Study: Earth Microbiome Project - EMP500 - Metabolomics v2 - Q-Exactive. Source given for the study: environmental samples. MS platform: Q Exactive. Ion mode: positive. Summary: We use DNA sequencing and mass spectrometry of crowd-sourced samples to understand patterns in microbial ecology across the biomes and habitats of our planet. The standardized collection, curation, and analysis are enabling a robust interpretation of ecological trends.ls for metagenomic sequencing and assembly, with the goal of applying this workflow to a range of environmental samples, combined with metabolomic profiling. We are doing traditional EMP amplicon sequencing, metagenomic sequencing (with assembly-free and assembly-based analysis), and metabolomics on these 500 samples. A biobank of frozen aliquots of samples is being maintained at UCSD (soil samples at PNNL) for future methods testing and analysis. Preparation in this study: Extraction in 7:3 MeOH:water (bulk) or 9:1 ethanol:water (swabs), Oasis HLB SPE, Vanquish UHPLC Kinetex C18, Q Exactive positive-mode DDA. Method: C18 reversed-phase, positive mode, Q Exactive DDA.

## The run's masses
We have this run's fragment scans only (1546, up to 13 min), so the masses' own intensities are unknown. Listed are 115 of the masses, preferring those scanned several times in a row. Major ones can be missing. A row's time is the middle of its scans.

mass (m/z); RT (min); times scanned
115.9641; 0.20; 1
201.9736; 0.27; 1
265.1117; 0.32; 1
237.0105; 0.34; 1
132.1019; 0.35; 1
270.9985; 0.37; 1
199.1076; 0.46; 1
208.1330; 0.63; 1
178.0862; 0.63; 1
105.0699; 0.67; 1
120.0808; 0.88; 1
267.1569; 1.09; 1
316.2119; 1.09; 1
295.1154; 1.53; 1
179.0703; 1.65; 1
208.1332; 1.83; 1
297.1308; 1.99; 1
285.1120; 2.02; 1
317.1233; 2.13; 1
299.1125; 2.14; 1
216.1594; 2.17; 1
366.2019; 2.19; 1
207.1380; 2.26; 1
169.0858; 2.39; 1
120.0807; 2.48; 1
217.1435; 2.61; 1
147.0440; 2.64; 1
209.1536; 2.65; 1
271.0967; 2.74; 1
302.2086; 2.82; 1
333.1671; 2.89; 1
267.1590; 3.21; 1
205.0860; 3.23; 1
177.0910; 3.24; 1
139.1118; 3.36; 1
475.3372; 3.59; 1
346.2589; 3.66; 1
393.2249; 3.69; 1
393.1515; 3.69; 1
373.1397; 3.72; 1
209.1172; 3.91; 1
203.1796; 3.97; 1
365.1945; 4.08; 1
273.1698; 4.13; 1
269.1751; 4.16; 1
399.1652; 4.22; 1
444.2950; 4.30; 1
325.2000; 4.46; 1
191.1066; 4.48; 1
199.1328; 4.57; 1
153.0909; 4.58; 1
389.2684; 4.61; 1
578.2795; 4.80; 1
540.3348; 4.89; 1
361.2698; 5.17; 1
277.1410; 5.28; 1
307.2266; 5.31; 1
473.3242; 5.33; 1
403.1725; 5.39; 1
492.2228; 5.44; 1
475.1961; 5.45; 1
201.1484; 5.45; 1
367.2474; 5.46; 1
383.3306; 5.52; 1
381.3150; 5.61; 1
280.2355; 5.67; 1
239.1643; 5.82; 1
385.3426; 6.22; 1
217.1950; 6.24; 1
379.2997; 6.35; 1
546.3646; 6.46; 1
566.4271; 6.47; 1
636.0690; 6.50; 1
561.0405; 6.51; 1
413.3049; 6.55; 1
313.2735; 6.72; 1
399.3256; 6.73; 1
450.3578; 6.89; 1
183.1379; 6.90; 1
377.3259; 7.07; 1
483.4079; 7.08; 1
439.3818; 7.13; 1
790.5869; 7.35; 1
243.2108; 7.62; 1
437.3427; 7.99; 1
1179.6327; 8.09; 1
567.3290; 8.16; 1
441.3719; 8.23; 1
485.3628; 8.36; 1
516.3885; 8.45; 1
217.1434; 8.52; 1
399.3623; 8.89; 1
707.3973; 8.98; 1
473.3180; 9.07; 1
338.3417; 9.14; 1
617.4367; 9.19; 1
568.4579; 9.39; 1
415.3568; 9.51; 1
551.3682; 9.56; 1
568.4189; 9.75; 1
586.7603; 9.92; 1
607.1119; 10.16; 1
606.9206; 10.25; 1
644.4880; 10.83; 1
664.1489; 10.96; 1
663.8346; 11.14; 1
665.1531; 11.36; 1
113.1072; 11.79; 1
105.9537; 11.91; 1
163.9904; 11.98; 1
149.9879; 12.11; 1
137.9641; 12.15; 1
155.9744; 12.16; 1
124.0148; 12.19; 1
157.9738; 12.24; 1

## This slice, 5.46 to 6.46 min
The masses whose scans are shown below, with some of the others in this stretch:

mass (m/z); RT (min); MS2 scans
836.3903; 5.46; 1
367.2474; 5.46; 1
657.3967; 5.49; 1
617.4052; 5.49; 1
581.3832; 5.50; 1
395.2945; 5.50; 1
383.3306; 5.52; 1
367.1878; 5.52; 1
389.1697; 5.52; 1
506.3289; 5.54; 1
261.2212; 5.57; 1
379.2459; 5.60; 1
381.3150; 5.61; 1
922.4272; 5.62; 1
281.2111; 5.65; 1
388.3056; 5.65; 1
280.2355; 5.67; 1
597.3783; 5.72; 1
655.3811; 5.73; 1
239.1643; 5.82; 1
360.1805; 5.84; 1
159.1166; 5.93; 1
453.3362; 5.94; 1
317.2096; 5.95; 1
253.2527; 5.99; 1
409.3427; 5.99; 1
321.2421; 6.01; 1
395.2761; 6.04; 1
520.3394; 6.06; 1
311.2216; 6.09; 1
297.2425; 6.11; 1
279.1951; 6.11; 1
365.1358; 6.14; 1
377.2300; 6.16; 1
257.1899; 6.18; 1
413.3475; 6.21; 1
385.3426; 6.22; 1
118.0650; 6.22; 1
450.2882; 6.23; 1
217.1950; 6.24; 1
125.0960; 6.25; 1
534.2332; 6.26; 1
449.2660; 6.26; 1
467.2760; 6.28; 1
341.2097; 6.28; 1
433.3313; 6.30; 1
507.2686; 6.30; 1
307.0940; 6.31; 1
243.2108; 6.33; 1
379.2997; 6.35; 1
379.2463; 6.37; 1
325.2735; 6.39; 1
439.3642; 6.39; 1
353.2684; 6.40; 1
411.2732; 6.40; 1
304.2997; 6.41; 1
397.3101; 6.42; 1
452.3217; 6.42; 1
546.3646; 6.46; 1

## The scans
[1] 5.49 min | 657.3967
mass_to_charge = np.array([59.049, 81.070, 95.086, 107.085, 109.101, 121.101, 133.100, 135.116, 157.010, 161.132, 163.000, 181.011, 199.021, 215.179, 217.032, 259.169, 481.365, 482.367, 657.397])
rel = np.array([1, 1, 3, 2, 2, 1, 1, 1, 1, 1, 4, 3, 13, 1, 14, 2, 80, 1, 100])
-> Ion C36H58NaO9+, likely [M+Na]+ of C36H58O9; structure open.

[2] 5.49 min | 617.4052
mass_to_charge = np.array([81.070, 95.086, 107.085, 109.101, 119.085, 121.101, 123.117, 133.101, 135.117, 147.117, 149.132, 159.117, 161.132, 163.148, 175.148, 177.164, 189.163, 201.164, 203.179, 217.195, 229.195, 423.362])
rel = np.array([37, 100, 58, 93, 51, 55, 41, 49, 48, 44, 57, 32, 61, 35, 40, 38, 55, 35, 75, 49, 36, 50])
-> Level 3: related to the [M+H]+ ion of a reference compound, CC(=O)OCC1(C)C(OC(C)=O)CCC2(C)CC3CCC4C(=CC(=O)C5C(C)(C)C(OC(C)=O)CCC45C)CC3(C)CC21, with +H2O (+18.0106 Da). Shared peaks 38, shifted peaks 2. Ion formula C36H57O8+. Suggests water added: a hydrated form, or a less dehydrated ion of the same compound.

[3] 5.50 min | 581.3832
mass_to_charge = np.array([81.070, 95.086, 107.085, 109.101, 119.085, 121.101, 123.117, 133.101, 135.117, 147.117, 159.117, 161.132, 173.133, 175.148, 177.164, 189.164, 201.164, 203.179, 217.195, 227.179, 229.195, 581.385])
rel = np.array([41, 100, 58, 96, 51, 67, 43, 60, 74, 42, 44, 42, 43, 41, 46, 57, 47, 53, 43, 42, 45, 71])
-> Ion formula probably C36H53O6+.

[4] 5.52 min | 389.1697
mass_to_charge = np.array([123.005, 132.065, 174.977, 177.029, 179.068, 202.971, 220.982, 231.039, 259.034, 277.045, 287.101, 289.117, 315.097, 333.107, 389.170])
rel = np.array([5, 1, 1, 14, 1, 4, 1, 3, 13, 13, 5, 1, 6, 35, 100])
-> Ion C16H31NaO7P+, likely [M+Na]+ of C16H31O7P; structure open. Likely class: Organic phosphonic acids and derivatives.

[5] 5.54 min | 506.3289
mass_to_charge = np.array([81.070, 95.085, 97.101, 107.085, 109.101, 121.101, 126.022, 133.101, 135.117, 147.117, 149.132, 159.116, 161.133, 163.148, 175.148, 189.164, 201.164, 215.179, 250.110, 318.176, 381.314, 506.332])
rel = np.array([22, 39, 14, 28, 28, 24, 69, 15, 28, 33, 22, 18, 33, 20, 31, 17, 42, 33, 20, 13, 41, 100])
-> Level 3: related to the [M+H-2H2O]+ ion of Taurochenodeoxycholic acid, CC(CCC(O)=NCCS(=O)(=O)O)C1CCC2C3C(O)CC4CC(O)CCC4(C)C3CCC12C, with +C3H6 (+42.0470 Da). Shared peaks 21, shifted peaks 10. Ion formula C29H48NO4S+. The scaffold is a hypothesis.

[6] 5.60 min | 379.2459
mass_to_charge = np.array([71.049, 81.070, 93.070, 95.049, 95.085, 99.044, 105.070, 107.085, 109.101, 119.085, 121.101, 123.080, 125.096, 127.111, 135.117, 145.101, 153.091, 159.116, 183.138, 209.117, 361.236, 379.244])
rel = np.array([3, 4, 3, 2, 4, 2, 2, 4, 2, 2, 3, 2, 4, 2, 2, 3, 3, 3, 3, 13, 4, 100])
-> Composition C20H36NaO5+; not identified further. This ion alone may not settle the call.

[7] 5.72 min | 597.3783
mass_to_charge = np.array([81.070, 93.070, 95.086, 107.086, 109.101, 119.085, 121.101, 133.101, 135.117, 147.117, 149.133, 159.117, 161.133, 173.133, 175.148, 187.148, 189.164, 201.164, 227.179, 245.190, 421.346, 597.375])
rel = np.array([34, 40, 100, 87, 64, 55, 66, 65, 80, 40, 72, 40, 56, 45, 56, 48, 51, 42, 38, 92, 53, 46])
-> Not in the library, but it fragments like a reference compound (CC(=O)OCC1(C)C(OC(C)=O)CCC2(C)CC3CCC4=C(CC(=O)C5C4(C)CCC(OC(C)=O)C5(C)C)CC3(C)CC21) offset by -2.0157 = -H2. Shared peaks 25, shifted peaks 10. Likely C36H52O7, observed as [M+H]+. Most simply two fewer hydrogens (one more ring or double bond), position undetermined. The scaffold is a hypothesis.

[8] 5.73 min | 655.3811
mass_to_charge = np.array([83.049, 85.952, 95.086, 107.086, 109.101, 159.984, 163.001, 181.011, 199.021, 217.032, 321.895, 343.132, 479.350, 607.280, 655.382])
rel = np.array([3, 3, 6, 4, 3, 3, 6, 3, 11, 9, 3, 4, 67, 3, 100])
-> Ion C36H56NaO9+, likely [M+Na]+ of C36H56O9; structure open.
Ranked candidates for C36H56O9 [M+Na]+:
- 15% Cloversaponin I, CC1(C)CC(=O)C2(C)CCC3(C)C(=CCC4C5(C)CCC(OC6OC(C(=O)O)C(O)C(O)C6O)C(C)(CO)C5CCC43C)C2C1
- 85% none of these

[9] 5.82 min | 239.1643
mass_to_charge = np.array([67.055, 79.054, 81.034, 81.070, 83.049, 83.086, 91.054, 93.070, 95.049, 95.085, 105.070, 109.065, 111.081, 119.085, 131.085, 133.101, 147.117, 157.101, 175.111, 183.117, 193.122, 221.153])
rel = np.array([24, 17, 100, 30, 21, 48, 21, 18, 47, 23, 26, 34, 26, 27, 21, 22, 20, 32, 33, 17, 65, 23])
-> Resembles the [M+H]+ spectrum of FA 18:3;O (m/z 295.2268); the precursor differs by -C4H8. 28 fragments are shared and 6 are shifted. Likely C14H22O3, observed as [M+H]+. Treat the relationship as a lead only.

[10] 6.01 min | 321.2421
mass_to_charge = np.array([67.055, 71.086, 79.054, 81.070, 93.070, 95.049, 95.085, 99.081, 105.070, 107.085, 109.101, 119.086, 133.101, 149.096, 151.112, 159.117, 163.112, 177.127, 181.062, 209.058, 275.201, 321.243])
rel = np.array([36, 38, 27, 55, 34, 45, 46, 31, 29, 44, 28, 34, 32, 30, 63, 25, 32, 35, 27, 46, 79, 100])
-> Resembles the [M+H-H2O]+ spectrum of FA 18:3;O2 (m/z 293.2111); the precursor differs by +C2H4. 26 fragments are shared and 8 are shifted. That gives C20H33O3+. The scaffold is a hypothesis.

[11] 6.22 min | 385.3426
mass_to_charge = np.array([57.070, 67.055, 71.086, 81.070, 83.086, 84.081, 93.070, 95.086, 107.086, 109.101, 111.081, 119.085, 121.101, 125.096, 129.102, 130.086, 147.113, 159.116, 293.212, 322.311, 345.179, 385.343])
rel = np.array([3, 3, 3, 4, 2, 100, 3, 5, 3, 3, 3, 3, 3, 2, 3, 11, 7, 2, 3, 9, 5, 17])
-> Ion C22H45N2O3+, likely [M+H]+ of C22H44N2O3; structure open. Likely class: Carboxylic acids and derivatives.
Ranked candidates for C22H44N2O3 [M+H]+:
- 18% 2-amino-6-(hexadecanoylamino)hexanoic acid, CCCCCCCCCCCCCCCC(=O)NCCCCC(N)C(=O)O
- 12% Lys-C16:0, CCCCCCCCCCCCCCCC(=O)NC(CCCCN)C(=O)O
- 70% none of these

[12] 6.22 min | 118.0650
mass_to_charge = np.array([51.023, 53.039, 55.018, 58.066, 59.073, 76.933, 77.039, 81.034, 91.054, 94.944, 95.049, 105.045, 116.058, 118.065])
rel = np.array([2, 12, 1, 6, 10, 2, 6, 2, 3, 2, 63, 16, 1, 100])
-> Ion formula probably C8H8N+.

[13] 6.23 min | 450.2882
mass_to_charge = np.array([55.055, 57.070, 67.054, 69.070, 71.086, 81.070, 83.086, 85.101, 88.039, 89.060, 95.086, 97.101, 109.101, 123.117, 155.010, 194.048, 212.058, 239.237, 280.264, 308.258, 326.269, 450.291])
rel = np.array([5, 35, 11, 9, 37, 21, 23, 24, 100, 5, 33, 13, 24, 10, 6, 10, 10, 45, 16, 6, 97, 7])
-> Ion C22H44NO6S+, likely [M+H]+ of C22H43NO6S; structure open. Likely class: Carboxylic acids and derivatives.

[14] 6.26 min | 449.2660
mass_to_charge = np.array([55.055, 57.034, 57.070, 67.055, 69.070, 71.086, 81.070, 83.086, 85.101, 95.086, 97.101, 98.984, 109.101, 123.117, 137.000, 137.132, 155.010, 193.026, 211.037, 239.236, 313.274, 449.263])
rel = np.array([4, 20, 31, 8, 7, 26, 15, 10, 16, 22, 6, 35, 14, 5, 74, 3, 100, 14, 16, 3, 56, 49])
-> Ion formula probably C22H42O7P+. This ion alone may not settle the call.

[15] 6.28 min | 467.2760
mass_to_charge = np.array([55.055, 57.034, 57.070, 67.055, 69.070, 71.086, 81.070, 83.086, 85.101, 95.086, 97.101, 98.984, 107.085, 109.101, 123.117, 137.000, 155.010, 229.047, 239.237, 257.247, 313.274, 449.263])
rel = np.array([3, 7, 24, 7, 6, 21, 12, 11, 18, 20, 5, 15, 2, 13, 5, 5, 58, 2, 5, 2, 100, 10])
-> Ion formula probably C22H44O8P+.

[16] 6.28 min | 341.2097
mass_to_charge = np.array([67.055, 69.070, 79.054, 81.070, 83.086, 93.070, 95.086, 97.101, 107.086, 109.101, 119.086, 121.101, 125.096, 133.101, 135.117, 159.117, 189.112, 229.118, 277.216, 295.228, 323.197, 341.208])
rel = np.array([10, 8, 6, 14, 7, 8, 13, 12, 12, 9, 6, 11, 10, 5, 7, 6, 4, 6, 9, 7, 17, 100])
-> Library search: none. Ranked ion formulas (unconfirmed): C15H34O6P+, score 0.17. Fragments with one fitting formula: 125.096 C8H13O+, 107.086 C8H11+, 97.101 C7H13+, 95.086 C7H11+, 81.070 C6H9+.

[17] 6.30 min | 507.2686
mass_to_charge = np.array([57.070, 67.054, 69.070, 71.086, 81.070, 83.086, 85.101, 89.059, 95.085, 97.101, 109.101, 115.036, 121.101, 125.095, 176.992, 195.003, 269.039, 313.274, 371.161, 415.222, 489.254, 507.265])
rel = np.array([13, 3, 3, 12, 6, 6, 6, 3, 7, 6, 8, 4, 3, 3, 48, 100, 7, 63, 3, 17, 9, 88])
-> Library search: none. Ranked ion formulas (unconfirmed): C22H45NaO9P+, score 0.53. If right, neutral C22H45O9P, [M+Na]+. Fragments with one fitting formula: 109.101 C8H13+, 95.085 C7H11+, 83.086 C6H11+, 81.070 C6H9+, 71.086 C5H11+.

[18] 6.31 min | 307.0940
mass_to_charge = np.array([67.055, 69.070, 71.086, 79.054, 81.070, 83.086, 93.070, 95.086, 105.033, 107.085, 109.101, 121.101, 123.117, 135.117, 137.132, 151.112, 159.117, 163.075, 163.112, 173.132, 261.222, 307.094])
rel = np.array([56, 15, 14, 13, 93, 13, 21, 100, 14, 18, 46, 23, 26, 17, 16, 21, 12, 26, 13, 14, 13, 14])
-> Ion C17H16NaO4+, likely [M+Na]+ of C17H16O4; structure open.
Ranked candidates for C17H16O4 [M+Na]+:
- 9% CC(COC(=O)c1ccccc1)OC(=O)c1ccccc1
- 6% (7-methyl-3,4-dihydro-2H-1,5-benzodioxepin-3-yl) benzoate, Cc1ccc2c(c1)OCC(OC(=O)c1ccccc1)CO2
- 85% none of these

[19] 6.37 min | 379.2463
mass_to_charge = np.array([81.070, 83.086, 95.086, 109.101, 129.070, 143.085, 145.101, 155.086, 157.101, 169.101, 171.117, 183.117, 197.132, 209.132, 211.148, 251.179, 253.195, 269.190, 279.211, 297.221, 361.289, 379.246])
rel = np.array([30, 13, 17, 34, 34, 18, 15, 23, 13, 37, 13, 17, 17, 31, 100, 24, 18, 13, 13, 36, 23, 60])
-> Ion formula probably C20H36NaO5+. This ion alone may not settle the call.

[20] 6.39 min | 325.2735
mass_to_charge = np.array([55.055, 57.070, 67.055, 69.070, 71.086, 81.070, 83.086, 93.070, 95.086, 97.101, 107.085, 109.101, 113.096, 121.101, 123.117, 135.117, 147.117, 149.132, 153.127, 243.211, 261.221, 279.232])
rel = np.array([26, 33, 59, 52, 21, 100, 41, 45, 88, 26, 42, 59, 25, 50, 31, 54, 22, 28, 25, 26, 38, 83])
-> Ion C20H37O3+, likely [M+H]+ of C20H36O3; structure open. Likely class: Fatty Acyls.

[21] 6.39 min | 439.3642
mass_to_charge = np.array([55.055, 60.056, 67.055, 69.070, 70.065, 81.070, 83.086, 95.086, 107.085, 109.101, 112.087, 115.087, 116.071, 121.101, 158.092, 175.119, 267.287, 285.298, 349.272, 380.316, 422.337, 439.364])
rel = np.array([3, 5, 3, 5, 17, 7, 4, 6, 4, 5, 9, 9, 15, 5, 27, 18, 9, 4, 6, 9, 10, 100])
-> Tentatively the lipid FA 18:1 amide of arginine (C24H46N4O3, [M+H]+).

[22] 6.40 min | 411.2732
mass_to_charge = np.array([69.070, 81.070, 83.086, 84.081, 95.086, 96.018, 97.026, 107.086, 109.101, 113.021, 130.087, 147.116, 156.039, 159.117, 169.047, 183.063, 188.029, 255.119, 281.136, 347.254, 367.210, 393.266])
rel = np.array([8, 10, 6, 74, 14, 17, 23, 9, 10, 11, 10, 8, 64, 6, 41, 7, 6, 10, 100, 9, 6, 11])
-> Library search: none. Formula: undetermined. Fragments with one fitting formula: 130.087 C6H12NO2+, 109.101 C8H13+, 95.086 C7H11+, 84.081 C5H10N+, 81.070 C6H9+.

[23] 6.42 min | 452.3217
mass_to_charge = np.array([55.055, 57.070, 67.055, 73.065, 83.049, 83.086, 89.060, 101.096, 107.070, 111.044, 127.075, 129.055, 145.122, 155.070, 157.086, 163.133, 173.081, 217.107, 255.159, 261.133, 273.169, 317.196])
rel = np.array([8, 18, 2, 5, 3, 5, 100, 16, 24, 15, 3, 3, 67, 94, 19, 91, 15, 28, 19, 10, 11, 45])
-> Likely Bis[2-(2-butoxyethoxy)ethyl] hexandioate, CCCCOCCOCCOC(=O)CCCCC(=O)OCCOCCOCCCC (C22H42O8, [M+NH4]+).
Ranked candidates for C22H42O8 [M+NH4]+:
- 71% Bis[2-(2-butoxyethoxy)ethyl] hexandioate, CCCCOCCOCCOC(=O)CCCCC(=O)OCCOCCOCCCC
- 3% bis[2-(2-butoxyethoxy)ethyl] 2-propylpropanedioate, CCCCOCCOCCOC(=O)C(CCC)C(=O)OCCOCCOCCCC
- 26% none of these

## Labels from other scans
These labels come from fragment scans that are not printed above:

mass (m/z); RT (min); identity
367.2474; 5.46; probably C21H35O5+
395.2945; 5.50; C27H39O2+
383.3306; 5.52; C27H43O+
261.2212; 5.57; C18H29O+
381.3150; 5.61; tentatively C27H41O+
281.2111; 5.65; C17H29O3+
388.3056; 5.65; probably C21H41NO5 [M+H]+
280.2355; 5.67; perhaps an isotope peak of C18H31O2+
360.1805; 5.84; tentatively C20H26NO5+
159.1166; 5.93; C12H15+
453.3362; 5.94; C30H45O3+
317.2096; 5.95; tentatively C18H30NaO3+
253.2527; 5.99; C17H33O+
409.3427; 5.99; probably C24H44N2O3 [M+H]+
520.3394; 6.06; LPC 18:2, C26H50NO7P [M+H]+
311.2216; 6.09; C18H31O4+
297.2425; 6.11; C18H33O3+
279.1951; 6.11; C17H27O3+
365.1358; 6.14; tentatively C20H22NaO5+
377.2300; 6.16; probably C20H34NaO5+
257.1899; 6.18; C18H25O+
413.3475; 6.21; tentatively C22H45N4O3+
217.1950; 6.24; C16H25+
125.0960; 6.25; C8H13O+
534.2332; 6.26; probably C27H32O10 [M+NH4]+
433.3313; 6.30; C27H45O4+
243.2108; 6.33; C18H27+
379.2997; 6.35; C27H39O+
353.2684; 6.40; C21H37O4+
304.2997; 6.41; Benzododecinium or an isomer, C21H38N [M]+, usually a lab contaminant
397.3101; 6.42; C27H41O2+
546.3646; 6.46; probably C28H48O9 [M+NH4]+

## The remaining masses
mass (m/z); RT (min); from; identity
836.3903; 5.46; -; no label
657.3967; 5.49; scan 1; probably C36H58O9 [M+Na]+
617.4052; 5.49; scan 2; C36H57O8+
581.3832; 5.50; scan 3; tentatively C36H53O6+
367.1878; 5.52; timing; probably [M+H]+ of the molecule that gives 389.1697 (C16H31O7P)
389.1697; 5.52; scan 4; probably C16H31O7P [M+Na]+
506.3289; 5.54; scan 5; C29H48NO4S+
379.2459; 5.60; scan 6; probably C20H36NaO5+
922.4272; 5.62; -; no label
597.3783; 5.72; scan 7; probably C36H52O7 [M+H]+
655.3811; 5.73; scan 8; probably C36H56O9 [M+Na]+
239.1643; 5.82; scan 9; probably C14H22O3 [M+H]+
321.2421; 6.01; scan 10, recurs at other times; C20H33O3+ (perhaps background, or a peak's tail)
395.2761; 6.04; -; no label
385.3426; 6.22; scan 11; probably C22H44N2O3 [M+H]+
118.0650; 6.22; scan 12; tentatively C8H8N+
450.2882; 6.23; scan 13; probably C22H43NO6S [M+H]+
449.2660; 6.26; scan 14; tentatively C22H42O7P+
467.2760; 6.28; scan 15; tentatively C22H44O8P+
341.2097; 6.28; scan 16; no label
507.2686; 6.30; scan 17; no label
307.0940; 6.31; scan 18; probably C17H16O4 [M+Na]+
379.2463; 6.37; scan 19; tentatively C20H36NaO5+
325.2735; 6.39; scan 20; probably C20H36O3 [M+H]+
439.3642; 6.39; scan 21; tentatively FA 18:1 amide of arginine, C24H46N4O3 [M+H]+
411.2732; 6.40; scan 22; no label
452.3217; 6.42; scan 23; likely Bis[2-(2-butoxyethoxy)ethyl] hexandioate, C22H42O8 [M+NH4]+, usually a lab contaminant

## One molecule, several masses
- At 5.52 min, 2 masses probably come from one molecule, C16H31O7P: 389.1697 [M+Na]+ and 367.1878 [M+H]+.